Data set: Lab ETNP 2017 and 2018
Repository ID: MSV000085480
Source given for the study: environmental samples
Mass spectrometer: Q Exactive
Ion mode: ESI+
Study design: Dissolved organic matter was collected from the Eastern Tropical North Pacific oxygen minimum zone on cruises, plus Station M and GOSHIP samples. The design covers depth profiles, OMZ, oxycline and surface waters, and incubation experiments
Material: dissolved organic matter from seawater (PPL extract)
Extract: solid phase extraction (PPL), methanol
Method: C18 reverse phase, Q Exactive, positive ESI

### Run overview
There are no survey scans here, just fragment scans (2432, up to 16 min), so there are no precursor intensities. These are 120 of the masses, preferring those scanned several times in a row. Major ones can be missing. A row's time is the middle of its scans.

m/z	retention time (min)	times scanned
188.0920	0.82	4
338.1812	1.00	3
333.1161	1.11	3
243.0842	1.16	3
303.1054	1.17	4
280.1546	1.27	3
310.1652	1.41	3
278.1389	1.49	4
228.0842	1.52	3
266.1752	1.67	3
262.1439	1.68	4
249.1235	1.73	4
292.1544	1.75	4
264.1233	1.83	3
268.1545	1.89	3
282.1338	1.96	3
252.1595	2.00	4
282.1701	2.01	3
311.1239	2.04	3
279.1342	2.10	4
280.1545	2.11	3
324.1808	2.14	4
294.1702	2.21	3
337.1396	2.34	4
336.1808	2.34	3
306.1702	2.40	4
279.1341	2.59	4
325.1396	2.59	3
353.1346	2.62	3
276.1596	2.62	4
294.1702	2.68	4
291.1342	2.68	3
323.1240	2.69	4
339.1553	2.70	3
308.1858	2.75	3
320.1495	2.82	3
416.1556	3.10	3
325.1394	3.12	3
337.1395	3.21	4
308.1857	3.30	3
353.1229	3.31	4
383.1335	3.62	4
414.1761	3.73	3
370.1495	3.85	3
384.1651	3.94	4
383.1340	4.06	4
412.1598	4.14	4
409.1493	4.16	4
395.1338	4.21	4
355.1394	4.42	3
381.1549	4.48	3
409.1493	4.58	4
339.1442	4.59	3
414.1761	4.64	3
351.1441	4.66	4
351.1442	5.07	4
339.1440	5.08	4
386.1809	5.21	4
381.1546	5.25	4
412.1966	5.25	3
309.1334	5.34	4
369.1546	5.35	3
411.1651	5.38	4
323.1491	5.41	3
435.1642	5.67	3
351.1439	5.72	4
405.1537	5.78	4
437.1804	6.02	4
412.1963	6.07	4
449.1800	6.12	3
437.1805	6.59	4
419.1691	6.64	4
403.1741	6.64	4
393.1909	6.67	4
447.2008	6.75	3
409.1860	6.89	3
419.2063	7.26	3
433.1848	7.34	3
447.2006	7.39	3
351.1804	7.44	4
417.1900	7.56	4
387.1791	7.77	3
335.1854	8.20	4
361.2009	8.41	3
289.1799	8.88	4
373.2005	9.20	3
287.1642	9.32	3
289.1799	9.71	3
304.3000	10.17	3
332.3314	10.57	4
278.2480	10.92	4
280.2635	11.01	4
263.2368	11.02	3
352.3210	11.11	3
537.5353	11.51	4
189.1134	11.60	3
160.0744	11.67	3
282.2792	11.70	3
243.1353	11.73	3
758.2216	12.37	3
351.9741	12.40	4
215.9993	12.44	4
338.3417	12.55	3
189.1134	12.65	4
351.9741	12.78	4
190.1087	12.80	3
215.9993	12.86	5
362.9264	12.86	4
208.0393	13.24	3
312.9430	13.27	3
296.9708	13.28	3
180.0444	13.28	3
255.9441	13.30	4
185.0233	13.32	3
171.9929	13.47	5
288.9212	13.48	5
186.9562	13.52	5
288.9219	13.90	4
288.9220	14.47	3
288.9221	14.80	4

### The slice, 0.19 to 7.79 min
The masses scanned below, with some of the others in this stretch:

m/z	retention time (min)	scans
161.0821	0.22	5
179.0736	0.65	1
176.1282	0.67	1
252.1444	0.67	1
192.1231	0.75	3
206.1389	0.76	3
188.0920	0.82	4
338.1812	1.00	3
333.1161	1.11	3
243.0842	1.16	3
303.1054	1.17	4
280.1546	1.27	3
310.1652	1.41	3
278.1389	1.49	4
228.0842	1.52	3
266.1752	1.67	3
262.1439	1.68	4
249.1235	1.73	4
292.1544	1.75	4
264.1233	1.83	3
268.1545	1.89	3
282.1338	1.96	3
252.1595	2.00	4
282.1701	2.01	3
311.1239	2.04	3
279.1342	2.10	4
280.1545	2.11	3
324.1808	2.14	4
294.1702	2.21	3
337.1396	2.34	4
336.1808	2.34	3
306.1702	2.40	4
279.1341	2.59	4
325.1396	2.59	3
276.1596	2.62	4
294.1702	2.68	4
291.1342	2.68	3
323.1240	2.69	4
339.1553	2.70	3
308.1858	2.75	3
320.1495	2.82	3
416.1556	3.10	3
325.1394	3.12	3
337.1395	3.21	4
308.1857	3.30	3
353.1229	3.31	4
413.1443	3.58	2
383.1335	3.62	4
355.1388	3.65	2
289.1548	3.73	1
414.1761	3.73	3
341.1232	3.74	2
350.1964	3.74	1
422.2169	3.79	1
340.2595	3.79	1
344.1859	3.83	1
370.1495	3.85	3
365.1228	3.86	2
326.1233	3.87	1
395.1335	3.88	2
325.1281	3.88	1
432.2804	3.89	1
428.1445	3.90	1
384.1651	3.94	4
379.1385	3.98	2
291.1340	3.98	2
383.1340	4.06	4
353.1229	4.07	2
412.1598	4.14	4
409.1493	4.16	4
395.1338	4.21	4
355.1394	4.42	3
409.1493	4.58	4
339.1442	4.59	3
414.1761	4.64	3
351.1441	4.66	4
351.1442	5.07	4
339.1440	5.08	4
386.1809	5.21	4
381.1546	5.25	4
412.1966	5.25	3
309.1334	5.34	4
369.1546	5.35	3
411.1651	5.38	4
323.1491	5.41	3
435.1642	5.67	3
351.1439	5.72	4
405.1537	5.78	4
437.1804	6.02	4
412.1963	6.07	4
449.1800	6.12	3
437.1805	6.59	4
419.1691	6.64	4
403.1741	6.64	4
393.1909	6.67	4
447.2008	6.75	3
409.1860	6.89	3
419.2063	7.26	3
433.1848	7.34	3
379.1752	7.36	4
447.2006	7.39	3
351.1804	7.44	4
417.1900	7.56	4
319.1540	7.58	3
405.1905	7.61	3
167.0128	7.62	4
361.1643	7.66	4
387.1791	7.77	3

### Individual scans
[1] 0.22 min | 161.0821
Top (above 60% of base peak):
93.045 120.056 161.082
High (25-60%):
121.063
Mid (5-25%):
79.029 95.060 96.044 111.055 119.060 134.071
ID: The ion is C8H9N4+.
Peak assignments:
79.029 C4H3N2+ (loss of C4H6N2)
93.045 C5H5N2+ (loss of C3H4N2)
95.060 C5H7N2+ (loss of C3H2N2)
119.060 C7H7N2+ (loss of CH2N2)
120.056 C6H6N3+ (loss of C2H3N)
121.063 C6H7N3+•
134.071 C7H8N3+ (loss of HCN)
161.082 C8H9N4+ precursor

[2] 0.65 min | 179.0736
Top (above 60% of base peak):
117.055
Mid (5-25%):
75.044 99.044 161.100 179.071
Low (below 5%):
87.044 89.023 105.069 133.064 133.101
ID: (4-carboxy-3-hydroxybutyl)-dimethylsulfanium, C[S+](C)CCC(O)CC(=O)O or a close isomer (C7H15O3S, [M]+).
Peak assignments:
75.044 C3H7O2+ (loss of C4H8OS)
89.023 C3H5O3+ (loss of C4H10S)
99.044 C5H7O2+
117.055 C5H9O3+ (loss of C2H6S)

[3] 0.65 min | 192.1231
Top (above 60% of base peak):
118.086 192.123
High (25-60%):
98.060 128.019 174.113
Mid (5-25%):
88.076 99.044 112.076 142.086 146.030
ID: Ion C8H18NO4+, likely [M+H]+ of C8H17NO4; structure open.
Peak assignments:
88.076 C4H10NO+ (loss of C4H8O3)
98.060 C5H8NO+
99.044 C5H7O2+
112.076 C6H10NO+
118.086 C5H12NO2+ (loss of C3H6O2)
142.086 C7H12NO2+
174.113 C8H16NO3+ (loss of H2O)
192.123 C8H18NO4+ precursor

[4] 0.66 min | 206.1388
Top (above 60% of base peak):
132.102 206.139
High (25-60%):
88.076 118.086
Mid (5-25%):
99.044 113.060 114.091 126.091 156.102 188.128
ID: The ion is C9H20NO4+.
Peak assignments:
88.076 C4H10NO+ (loss of C5H10O3)
99.044 C5H7O2+
113.060 C6H9O2+
114.091 C6H12NO+ (loss of C3H8O3)
118.086 C5H12NO2+ (loss of C4H8O2)
126.091 C7H12NO+
132.102 C6H14NO2+ (loss of C3H6O2)
156.102 C8H14NO2+
188.128 C9H18NO3+ (loss of H2O)
206.139 C9H20NO4+ precursor

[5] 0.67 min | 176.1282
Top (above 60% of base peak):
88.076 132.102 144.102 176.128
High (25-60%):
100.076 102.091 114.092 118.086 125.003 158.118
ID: Ion C8H18NO3+, likely [M+H]+ of C8H17NO3; structure open.
Peak assignments:
88.076 C4H10NO+ (loss of C4H8O2)
100.076 C5H10NO+ (loss of C3H8O2)
102.091 C5H12NO+ (loss of C3H6O2)
114.092 C6H12NO+ (loss of C2H6O2)
118.086 C5H12NO2+ (loss of C3H6O)
132.102 C6H14NO2+ (loss of C2H4O)
144.102 C7H14NO2+ (loss of CH4O)
158.118 C8H16NO2+ (loss of H2O)
176.128 C8H18NO3+ precursor

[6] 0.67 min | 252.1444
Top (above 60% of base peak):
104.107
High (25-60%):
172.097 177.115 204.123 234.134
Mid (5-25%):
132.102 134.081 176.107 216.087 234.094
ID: Tentative composition C10H22NO6+.
Peak assignments:
104.107 C5H14NO+ (loss of C5H8O5)
132.102 C6H14NO2+ (loss of C4H8O4)
134.081 C5H12NO3+ (loss of C5H10O3)
172.097 C8H14NO3+
204.123 C9H18NO4+ (loss of CH4O2)
234.134 C10H20NO5+ (loss of H2O)

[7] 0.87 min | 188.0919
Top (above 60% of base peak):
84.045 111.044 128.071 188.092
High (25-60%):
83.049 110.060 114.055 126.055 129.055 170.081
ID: The ion is C8H14NO4+. Likely class: Organooxygen compounds.
Peak assignments:
83.049 C5H7O+ (loss of C3H7NO3)
84.045 C4H6NO+ (loss of C4H8O3)
110.060 C6H8NO+ (loss of C2H6O3)
111.044 C6H7O2+ (loss of C2H7NO2)
114.055 C5H8NO2+ (loss of C3H6O2)
126.055 C6H8NO2+ (loss of C2H6O2)
128.071 C6H10NO2+ (loss of C2H4O2)
129.055 C6H9O3+ (loss of C2H5NO)
170.081 C8H12NO3+ (loss of H2O)
188.092 C8H14NO4+ precursor

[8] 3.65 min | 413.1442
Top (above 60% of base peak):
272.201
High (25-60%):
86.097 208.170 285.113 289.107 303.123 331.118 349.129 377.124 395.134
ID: Neutral losses: H2O to 395.134, 2 H2O to 377.124, CH2O2 + H2O to 349.129. By mass alone: 86.097 C5H12N+. Possible markers: 86.097 (leucine or isoleucine immonium). No formula scored well. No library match.

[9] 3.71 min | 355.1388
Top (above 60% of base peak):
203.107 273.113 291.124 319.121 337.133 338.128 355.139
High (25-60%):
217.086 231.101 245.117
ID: Ion C17H23O8+, likely [M+H]+ of C17H22O8; structure open.
Peak assignments:
203.107 C13H15O2+ (loss of C4H8O6)
217.086 C13H13O3+ (loss of C4H10O5)
231.101 C14H15O3+ (loss of C3H8O5)
245.117 C15H17O3+ (loss of C2H6O5)
273.113 C16H17O4+
291.124 C16H19O5+ (loss of CH2O2 + H2O)
355.139 C17H23O8+ precursor

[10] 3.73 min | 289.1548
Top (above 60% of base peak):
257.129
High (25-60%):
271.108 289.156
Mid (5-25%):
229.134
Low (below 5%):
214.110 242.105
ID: Tentatively COC(=O)c1ccc(C)cc1C1=NC(C)(C(C)C)C(=O)N1 (C16H20N2O3, [M+H]+).
Peak assignments:
229.134 C14H17N2O+ (loss of C2H4O2)
257.129 C15H17N2O2+ (loss of CH4O)
289.156 C16H21N2O3+ precursor
Chance of each structure for C16H20N2O3 [M+H]+:
COC(=O)c1ccc(C)cc1C1=NC(C)(C(C)C)C(=O)N1, p=62%
Imazamethabenz methyl (meta), COC(=O)c1cc(C)ccc1C1=NC(C)(C(C)C)C(=O)N1, p=16%
Rollipyrrole, C=CC1=C(C)C(=O)NC1(C=C1NC(=O)C(CC)=C1C)OC, p=6%
CCC1=C(C)C(=O)NC1=Cc1[nH]c(C)c(C(=O)OC)c1C, p=4%
none of these, p=12%

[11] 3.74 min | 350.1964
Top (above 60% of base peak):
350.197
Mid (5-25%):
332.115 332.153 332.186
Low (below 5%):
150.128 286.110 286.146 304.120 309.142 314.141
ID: Neutral losses: H2O to 332.186. By mass alone: 150.128 C10H16N+. No formula scored well. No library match.

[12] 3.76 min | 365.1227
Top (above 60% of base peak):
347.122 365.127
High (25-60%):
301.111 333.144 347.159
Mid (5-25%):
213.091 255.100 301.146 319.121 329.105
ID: No formula scored well. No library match.

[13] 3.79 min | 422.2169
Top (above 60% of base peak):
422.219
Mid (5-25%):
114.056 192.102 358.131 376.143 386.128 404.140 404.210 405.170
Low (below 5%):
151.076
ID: Tentative composition C22H32NO7+. A better scan would help confirm this.

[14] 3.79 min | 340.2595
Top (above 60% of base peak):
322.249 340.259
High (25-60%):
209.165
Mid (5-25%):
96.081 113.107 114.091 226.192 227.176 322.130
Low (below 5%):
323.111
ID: Tentatively O=C1CCCCCNC(=O)CCCCCNC(=O)CCCCCN1 (C18H33N3O3, [M+H]+). Likely class: Lactams.
Peak assignments:
96.081 C6H10N+
113.107 C6H13N2+
114.091 C6H12NO+
209.165 C12H21N2O+ (loss of C6H13NO2)
226.192 C12H24N3O+ (loss of C6H10O2)
227.176 C12H23N2O2+ (loss of C6H11NO)
322.249 C18H32N3O2+ (loss of H2O)
340.259 C18H34N3O3+ precursor
Chance of each structure:
O=C1CCCCCNC(=O)CCCCCNC(=O)CCCCCN1 as [M+H]+, p=68%
6-[6-(6-aminohexanoylamino)hexanoylamino]hexanoic acid, NCCCCCC(=O)NCCCCCC(=O)NCCCCCC(=O)O as [M+H-H2O]+, p=3%
none of these, p=29%

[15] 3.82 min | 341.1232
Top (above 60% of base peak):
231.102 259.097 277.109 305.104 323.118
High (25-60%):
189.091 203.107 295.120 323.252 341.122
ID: Ion C16H21O8+, likely [M+H]+ of C16H20O8; structure open.
Peak assignments:
189.091 C12H13O2+ (loss of C4H8O6)
203.107 C13H15O2+ (loss of C3H6O6)
231.102 C14H15O3+ (loss of C2H6O5)
259.097 C15H15O4+
341.122 C16H21O8+ precursor

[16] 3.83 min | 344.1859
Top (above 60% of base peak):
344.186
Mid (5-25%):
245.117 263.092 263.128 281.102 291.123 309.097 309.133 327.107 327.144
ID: Tentative composition C20H26NO4+.
Peak assignments:
245.117 C15H17O3+ (loss of C5H9NO)
263.128 C15H19O4+ (loss of C5H7N)
344.186 C20H26NO4+ precursor

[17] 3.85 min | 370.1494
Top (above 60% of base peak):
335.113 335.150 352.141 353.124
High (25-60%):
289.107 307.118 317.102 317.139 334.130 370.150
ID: Ion C17H24NO8+, likely [M+NH4]+ of C17H20O8; structure open.
Peak assignments:
289.107 C16H17O5+
307.118 C16H19O6+ (loss of CH5NO2)
317.102 C17H17O6+ (loss of 2 H2O + NH3)
335.113 C17H19O7+ (loss of H2O + NH3)
353.124 C17H21O8+ (loss of NH3)
370.150 C17H24NO8+ precursor

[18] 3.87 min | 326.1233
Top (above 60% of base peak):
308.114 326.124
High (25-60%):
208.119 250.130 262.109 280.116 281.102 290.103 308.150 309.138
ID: Ion C15H20NO7+, likely [M+H]+ of C15H19NO7; structure open.
Peak assignments:
281.102 C14H17O6+ (loss of CH3NO)
290.103 C15H16NO5+ (loss of 2 H2O)
308.114 C15H18NO6+ (loss of H2O)
326.124 C15H20NO7+ precursor

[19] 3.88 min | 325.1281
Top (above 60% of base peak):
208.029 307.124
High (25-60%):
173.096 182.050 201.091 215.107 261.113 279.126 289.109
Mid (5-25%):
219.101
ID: Neutral losses: CH2O2 + H2O to 261.113. No formula scored well. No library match.

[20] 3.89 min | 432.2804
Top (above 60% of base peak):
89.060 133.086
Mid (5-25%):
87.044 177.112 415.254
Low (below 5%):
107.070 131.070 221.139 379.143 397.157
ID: [M+NH4]+ of C18H38O10, probably Nonaethylene glycol, OCCOCCOCCOCCOCCOCCOCCOCCOCCO. Likely class: Organooxygen compounds.
Peak assignments:
87.044 C4H7O2+
89.060 C4H9O2+
133.086 C6H13O3+
177.112 C8H17O4+
415.254 C18H39O10+ (loss of NH3)
Chance of each structure for C18H38O10 [M+NH4]+:
Nonaethylene glycol, OCCOCCOCCOCCOCCOCCOCCOCCOCCO, p=88%
none of these, p=12%

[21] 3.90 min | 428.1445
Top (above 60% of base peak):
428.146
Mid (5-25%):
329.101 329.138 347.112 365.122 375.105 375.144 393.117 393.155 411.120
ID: Reads as metal adduct ion.

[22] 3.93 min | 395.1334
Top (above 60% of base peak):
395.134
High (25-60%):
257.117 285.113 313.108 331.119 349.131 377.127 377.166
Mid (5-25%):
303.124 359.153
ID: Ion C19H23O9+, likely [M+H]+ of C19H22O9; structure open.
Peak assignments:
257.117 C16H17O3+ (loss of C3H6O6)
285.113 C17H17O4+ (loss of C2H6O5)
313.108 C18H17O5+
395.134 C19H23O9+ precursor

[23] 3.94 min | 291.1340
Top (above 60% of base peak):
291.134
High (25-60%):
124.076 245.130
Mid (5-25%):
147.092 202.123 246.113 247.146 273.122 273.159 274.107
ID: The ion is C15H19N2O4+.
Peak assignments:
124.076 C7H10NO+ (loss of C8H9NO3)
147.092 C9H11N2+ (loss of C6H8O4)
202.123 C13H16NO+ (loss of C2H3NO3)
246.113 C14H16NO3+ (loss of CH3NO)
274.107 C15H16NO4+ (loss of NH3)
291.134 C15H19N2O4+ precursor

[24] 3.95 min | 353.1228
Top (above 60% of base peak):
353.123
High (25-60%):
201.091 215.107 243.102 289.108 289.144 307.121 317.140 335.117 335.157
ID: Ion C17H21O8+, likely [M+H]+ of C17H20O8; structure open.
Peak assignments:
201.091 C13H13O2+ (loss of C4H8O6)
215.107 C14H15O2+ (loss of C3H6O6)
243.102 C15H15O3+ (loss of C2H6O5)
289.108 C16H17O5+ (loss of CH2O2 + H2O)
353.123 C17H21O8+ precursor

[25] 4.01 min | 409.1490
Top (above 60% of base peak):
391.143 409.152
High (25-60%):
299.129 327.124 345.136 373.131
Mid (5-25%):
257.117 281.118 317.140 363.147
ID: The ion is C20H25O9+.
Peak assignments:
257.117 C16H17O3+ (loss of C4H8O6)
281.118 C18H17O3+
299.129 C18H19O4+ (loss of C2H6O5)
327.124 C19H19O5+
409.152 C20H25O9+ precursor

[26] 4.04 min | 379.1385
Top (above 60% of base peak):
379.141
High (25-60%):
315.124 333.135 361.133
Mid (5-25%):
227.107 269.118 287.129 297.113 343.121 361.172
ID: The ion is C19H23O8+.
Peak assignments:
227.107 C15H15O2+ (loss of C4H8O6)
269.118 C17H17O3+ (loss of C2H6O5)
287.129 C17H19O4+ (loss of C2H4O4)
297.113 C18H17O4+
379.141 C19H23O8+ precursor

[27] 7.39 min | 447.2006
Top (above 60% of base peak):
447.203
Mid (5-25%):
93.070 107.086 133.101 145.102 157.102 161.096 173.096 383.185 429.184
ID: Ion C24H31O8+, likely [M+H]+ of C24H30O8; structure open. A better scan would help confirm this.
Peak assignments:
93.070 C7H9+
107.086 C8H11+
133.101 C10H13+
145.102 C11H13+
157.102 C12H13+
161.096 C11H13O+
173.096 C12H13O+
383.185 C23H27O5+ (loss of CH2O2 + H2O)
447.203 C24H31O8+ precursor

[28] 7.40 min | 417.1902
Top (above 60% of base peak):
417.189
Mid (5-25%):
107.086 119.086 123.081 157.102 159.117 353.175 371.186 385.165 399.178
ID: Tentative composition C23H29O7+.
Peak assignments:
107.086 C8H11+
119.086 C9H11+
123.081 C8H11O+
157.102 C12H13+
159.117 C12H15+
353.175 C22H25O4+ (loss of CH2O2 + H2O)
371.186 C22H27O5+ (loss of CH2O2)
385.165 C22H25O6+ (loss of CH4O)
417.189 C23H29O7+ precursor

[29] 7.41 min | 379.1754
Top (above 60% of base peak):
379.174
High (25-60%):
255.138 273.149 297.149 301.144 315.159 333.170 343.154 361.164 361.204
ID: Ion C20H27O7+, likely [M+H]+ of C20H26O7; structure open. A better scan would help confirm this.
Peak assignments:
255.138 C17H19O2+ (loss of C3H8O5)
273.149 C17H21O3+ (loss of C3H6O4)
297.149 C19H21O3+
301.144 C18H21O4+ (loss of C2H6O3)
315.159 C19H23O4+ (loss of CH2O2 + H2O)
333.170 C19H25O5+ (loss of CH2O2)
343.154 C20H23O5+ (loss of 2 H2O)
379.174 C20H27O7+ precursor

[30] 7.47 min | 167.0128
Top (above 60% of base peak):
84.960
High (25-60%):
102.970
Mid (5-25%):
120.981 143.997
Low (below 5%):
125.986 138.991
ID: Reads as inorganic or metal-containing ion.

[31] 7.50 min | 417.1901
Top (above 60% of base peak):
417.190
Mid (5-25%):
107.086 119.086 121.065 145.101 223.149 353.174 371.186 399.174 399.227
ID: The ion is C23H29O7+. A better scan would help confirm this.
Peak assignments:
107.086 C8H11+
119.086 C9H11+
121.065 C8H9O+
145.101 C11H13+
223.149 C17H19+ (loss of C6H10O7)
371.186 C22H27O5+ (loss of CH2O2)
417.190 C23H29O7+ precursor

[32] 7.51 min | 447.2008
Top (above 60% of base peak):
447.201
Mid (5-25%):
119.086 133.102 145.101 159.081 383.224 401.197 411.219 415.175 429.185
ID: Tentative composition C24H31O8+.
Peak assignments:
119.086 C9H11+
133.102 C10H13+
145.101 C11H13+
159.081 C11H11O+
401.197 C23H29O6+ (loss of CH2O2)
415.175 C23H27O7+ (loss of CH4O)
447.201 C24H31O8+ precursor

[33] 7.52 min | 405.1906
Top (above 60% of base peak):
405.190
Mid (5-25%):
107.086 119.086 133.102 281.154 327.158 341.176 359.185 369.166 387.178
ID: Ion C22H29O7+, likely [M+H]+ of C22H28O7; structure open.
Peak assignments:
107.086 C8H11+
119.086 C9H11+
133.102 C10H13+
281.154 C19H21O2+ (loss of C3H8O5)
327.158 C20H23O4+ (loss of C2H6O3)
341.176 C21H25O4+ (loss of CH2O2 + H2O)
359.185 C21H27O5+ (loss of CH2O2)
405.190 C22H29O7+ precursor

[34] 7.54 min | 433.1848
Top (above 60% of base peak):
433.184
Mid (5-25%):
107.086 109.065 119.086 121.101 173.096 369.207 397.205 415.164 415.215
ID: Ion C23H29O8+, likely [M+H]+ of C23H28O8; structure open. A better scan would help confirm this.
Peak assignments:
107.086 C8H11+
109.065 C7H9O+
119.086 C9H11+
121.101 C9H13+
173.096 C12H13O+
433.184 C23H29O8+ precursor

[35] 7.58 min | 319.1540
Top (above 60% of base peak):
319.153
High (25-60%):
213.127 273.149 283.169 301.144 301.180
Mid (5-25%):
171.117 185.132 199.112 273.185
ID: The ion is C18H23O5+.
Peak assignments:
171.117 C13H15+ (loss of C5H8O5)
185.132 C14H17+ (loss of C4H6O5)
199.112 C14H15O+ (loss of C4H8O4)
213.127 C15H17O+ (loss of C3H6O4)
273.149 C17H21O3+ (loss of CH2O2)
301.144 C18H21O4+ (loss of H2O)
319.153 C18H23O5+ precursor

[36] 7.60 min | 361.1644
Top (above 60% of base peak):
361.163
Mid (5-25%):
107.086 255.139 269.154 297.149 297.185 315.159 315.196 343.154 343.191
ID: Ion C20H25O6+, likely [M+H]+ of C20H24O6; structure open.
Peak assignments:
107.086 C8H11+
255.139 C17H19O2+ (loss of C3H6O4)
269.154 C18H21O2+ (loss of C2H4O4)
297.149 C19H21O3+ (loss of CH2O2 + H2O)
315.159 C19H23O4+ (loss of CH2O2)
343.154 C20H23O5+ (loss of H2O)
361.163 C20H25O6+ precursor

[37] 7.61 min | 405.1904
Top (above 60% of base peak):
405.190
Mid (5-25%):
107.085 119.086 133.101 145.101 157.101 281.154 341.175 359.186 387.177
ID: The ion is C22H29O7+.
Peak assignments:
107.085 C8H11+
119.086 C9H11+
133.101 C10H13+
145.101 C11H13+
157.101 C12H13+
281.154 C19H21O2+ (loss of C3H8O5)
341.175 C21H25O4+ (loss of CH2O2 + H2O)
359.186 C21H27O5+ (loss of CH2O2)
405.190 C22H29O7+ precursor

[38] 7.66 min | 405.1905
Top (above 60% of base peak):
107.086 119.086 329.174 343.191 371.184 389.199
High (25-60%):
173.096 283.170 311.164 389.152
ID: Ion C22H29O7+, likely [M+H]+ of C22H28O7; structure open.
Peak assignments:
107.086 C8H11+
119.086 C9H11+
173.096 C12H13O+
283.170 C19H23O2+ (loss of C3H6O5)
311.164 C20H23O3+ (loss of C2H6O4)
329.174 C20H25O4+ (loss of C2H4O3)
343.191 C21H27O4+ (loss of CH2O3)

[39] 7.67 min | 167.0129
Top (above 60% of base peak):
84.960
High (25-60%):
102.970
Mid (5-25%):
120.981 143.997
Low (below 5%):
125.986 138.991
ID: Reads as inorganic or metal-containing ion.

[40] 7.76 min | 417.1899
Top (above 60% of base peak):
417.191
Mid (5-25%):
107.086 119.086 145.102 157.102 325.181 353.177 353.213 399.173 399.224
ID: The ion is C23H29O7+. A better scan would help confirm this.
Peak assignments:
107.086 C8H11+
119.086 C9H11+
145.102 C11H13+
157.102 C12H13+
325.181 C21H25O3+ (loss of C2H4O4)
417.191 C23H29O7+ precursor

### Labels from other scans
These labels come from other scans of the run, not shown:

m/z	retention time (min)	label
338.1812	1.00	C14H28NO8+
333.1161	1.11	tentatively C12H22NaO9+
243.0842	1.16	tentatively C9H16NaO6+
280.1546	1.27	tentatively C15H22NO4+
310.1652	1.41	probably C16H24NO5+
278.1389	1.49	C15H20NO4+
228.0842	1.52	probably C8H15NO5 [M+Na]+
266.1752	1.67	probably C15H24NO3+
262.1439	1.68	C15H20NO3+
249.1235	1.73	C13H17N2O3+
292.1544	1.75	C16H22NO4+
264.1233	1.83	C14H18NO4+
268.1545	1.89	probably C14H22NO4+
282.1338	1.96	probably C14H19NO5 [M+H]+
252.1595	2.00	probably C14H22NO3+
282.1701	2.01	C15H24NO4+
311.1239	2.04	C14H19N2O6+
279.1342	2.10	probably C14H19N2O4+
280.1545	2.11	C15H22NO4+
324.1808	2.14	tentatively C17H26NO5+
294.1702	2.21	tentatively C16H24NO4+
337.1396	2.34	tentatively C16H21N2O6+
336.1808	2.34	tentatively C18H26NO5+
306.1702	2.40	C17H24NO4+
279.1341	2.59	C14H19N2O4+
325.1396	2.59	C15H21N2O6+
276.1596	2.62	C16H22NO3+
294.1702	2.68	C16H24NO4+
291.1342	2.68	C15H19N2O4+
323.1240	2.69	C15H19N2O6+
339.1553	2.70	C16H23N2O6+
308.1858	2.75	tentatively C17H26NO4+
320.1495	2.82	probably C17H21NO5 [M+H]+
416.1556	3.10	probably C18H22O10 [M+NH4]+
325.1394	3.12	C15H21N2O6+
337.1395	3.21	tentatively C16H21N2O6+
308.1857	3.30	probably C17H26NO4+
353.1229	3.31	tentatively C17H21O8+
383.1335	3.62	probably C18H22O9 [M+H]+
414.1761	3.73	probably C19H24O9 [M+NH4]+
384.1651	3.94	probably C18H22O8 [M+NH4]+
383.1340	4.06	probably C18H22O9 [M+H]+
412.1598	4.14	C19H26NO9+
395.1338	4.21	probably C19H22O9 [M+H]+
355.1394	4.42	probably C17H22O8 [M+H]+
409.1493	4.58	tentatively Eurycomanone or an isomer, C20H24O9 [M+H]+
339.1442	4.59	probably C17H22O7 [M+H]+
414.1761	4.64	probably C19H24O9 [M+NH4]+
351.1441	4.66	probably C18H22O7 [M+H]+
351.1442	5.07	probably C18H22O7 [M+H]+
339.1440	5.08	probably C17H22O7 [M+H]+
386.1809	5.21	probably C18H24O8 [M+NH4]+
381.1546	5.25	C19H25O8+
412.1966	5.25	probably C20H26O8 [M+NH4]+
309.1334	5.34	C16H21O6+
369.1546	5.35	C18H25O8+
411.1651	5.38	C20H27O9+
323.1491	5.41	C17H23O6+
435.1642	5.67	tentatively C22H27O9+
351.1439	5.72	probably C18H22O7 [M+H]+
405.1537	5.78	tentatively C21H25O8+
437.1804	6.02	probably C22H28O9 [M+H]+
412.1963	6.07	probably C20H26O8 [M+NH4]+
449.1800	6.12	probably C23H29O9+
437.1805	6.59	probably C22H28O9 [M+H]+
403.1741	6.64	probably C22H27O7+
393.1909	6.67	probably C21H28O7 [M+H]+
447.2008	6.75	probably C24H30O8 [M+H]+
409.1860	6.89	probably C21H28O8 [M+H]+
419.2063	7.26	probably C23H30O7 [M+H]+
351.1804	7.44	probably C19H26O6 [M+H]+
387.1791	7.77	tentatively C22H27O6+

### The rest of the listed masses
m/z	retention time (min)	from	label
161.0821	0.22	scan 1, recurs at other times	C8H9N4+ (perhaps background, or a peak's tail)
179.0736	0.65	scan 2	(4-carboxy-3-hydroxybutyl)-dimethylsulfanium or an isomer, C7H15O3S [M]+
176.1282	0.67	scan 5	probably C8H17NO3 [M+H]+
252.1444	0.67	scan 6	tentatively C10H22NO6+
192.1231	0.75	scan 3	probably C8H17NO4 [M+H]+
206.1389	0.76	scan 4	C9H20NO4+
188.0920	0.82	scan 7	C8H14NO4+
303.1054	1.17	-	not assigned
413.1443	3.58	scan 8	not assigned
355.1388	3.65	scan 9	probably C17H22O8 [M+H]+
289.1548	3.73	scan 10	tentatively COC(=O)c1ccc(C)cc1C1=NC(C)(C(C)C)C(=O)N1, C16H20N2O3 [M+H]+
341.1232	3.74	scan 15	probably C16H20O8 [M+H]+
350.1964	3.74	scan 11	not assigned
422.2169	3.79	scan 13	tentatively C22H32NO7+
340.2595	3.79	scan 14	tentatively O=C1CCCCCNC(=O)CCCCCNC(=O)CCCCCN1, C18H33N3O3 [M+H]+, usually a lab contaminant
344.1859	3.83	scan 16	tentatively C20H26NO4+
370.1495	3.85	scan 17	probably C17H20O8 [M+NH4]+
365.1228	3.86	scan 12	not assigned
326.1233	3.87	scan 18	probably C15H19NO7 [M+H]+
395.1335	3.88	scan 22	probably C19H22O9 [M+H]+
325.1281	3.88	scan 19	not assigned
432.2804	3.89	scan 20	likely Nonaethylene glycol, C18H38O10 [M+NH4]+, usually a lab contaminant
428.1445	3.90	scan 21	probably a metal adduct ion
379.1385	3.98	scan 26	C19H23O8+
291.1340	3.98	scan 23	C15H19N2O4+
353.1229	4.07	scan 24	probably C17H20O8 [M+H]+
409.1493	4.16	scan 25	C20H25O9+
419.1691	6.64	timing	probably [M+H-H2O]+ of the molecule that gives 437.1805 (C22H28O9)
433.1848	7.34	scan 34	probably C23H28O8 [M+H]+
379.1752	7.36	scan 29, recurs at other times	probably C20H26O7 [M+H]+ (perhaps background, or a peak's tail)
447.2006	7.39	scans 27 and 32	probably C24H30O8 [M+H]+
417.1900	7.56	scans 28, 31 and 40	tentatively C23H29O7+
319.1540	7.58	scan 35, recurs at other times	C18H23O5+ (perhaps background, or a peak's tail)
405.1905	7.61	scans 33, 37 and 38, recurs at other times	probably C22H28O7 [M+H]+ (perhaps background, or a peak's tail)
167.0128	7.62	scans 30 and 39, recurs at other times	probably an inorganic or metal-containing ion (perhaps background, or a peak's tail)
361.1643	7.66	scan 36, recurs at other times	probably C20H24O6 [M+H]+ (perhaps background, or a peak's tail)

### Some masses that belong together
- At 6.59 min, 2 masses probably come from one molecule, C22H28O9: 437.1805 [M+H]+ and 419.1691 [M+H-H2O]+.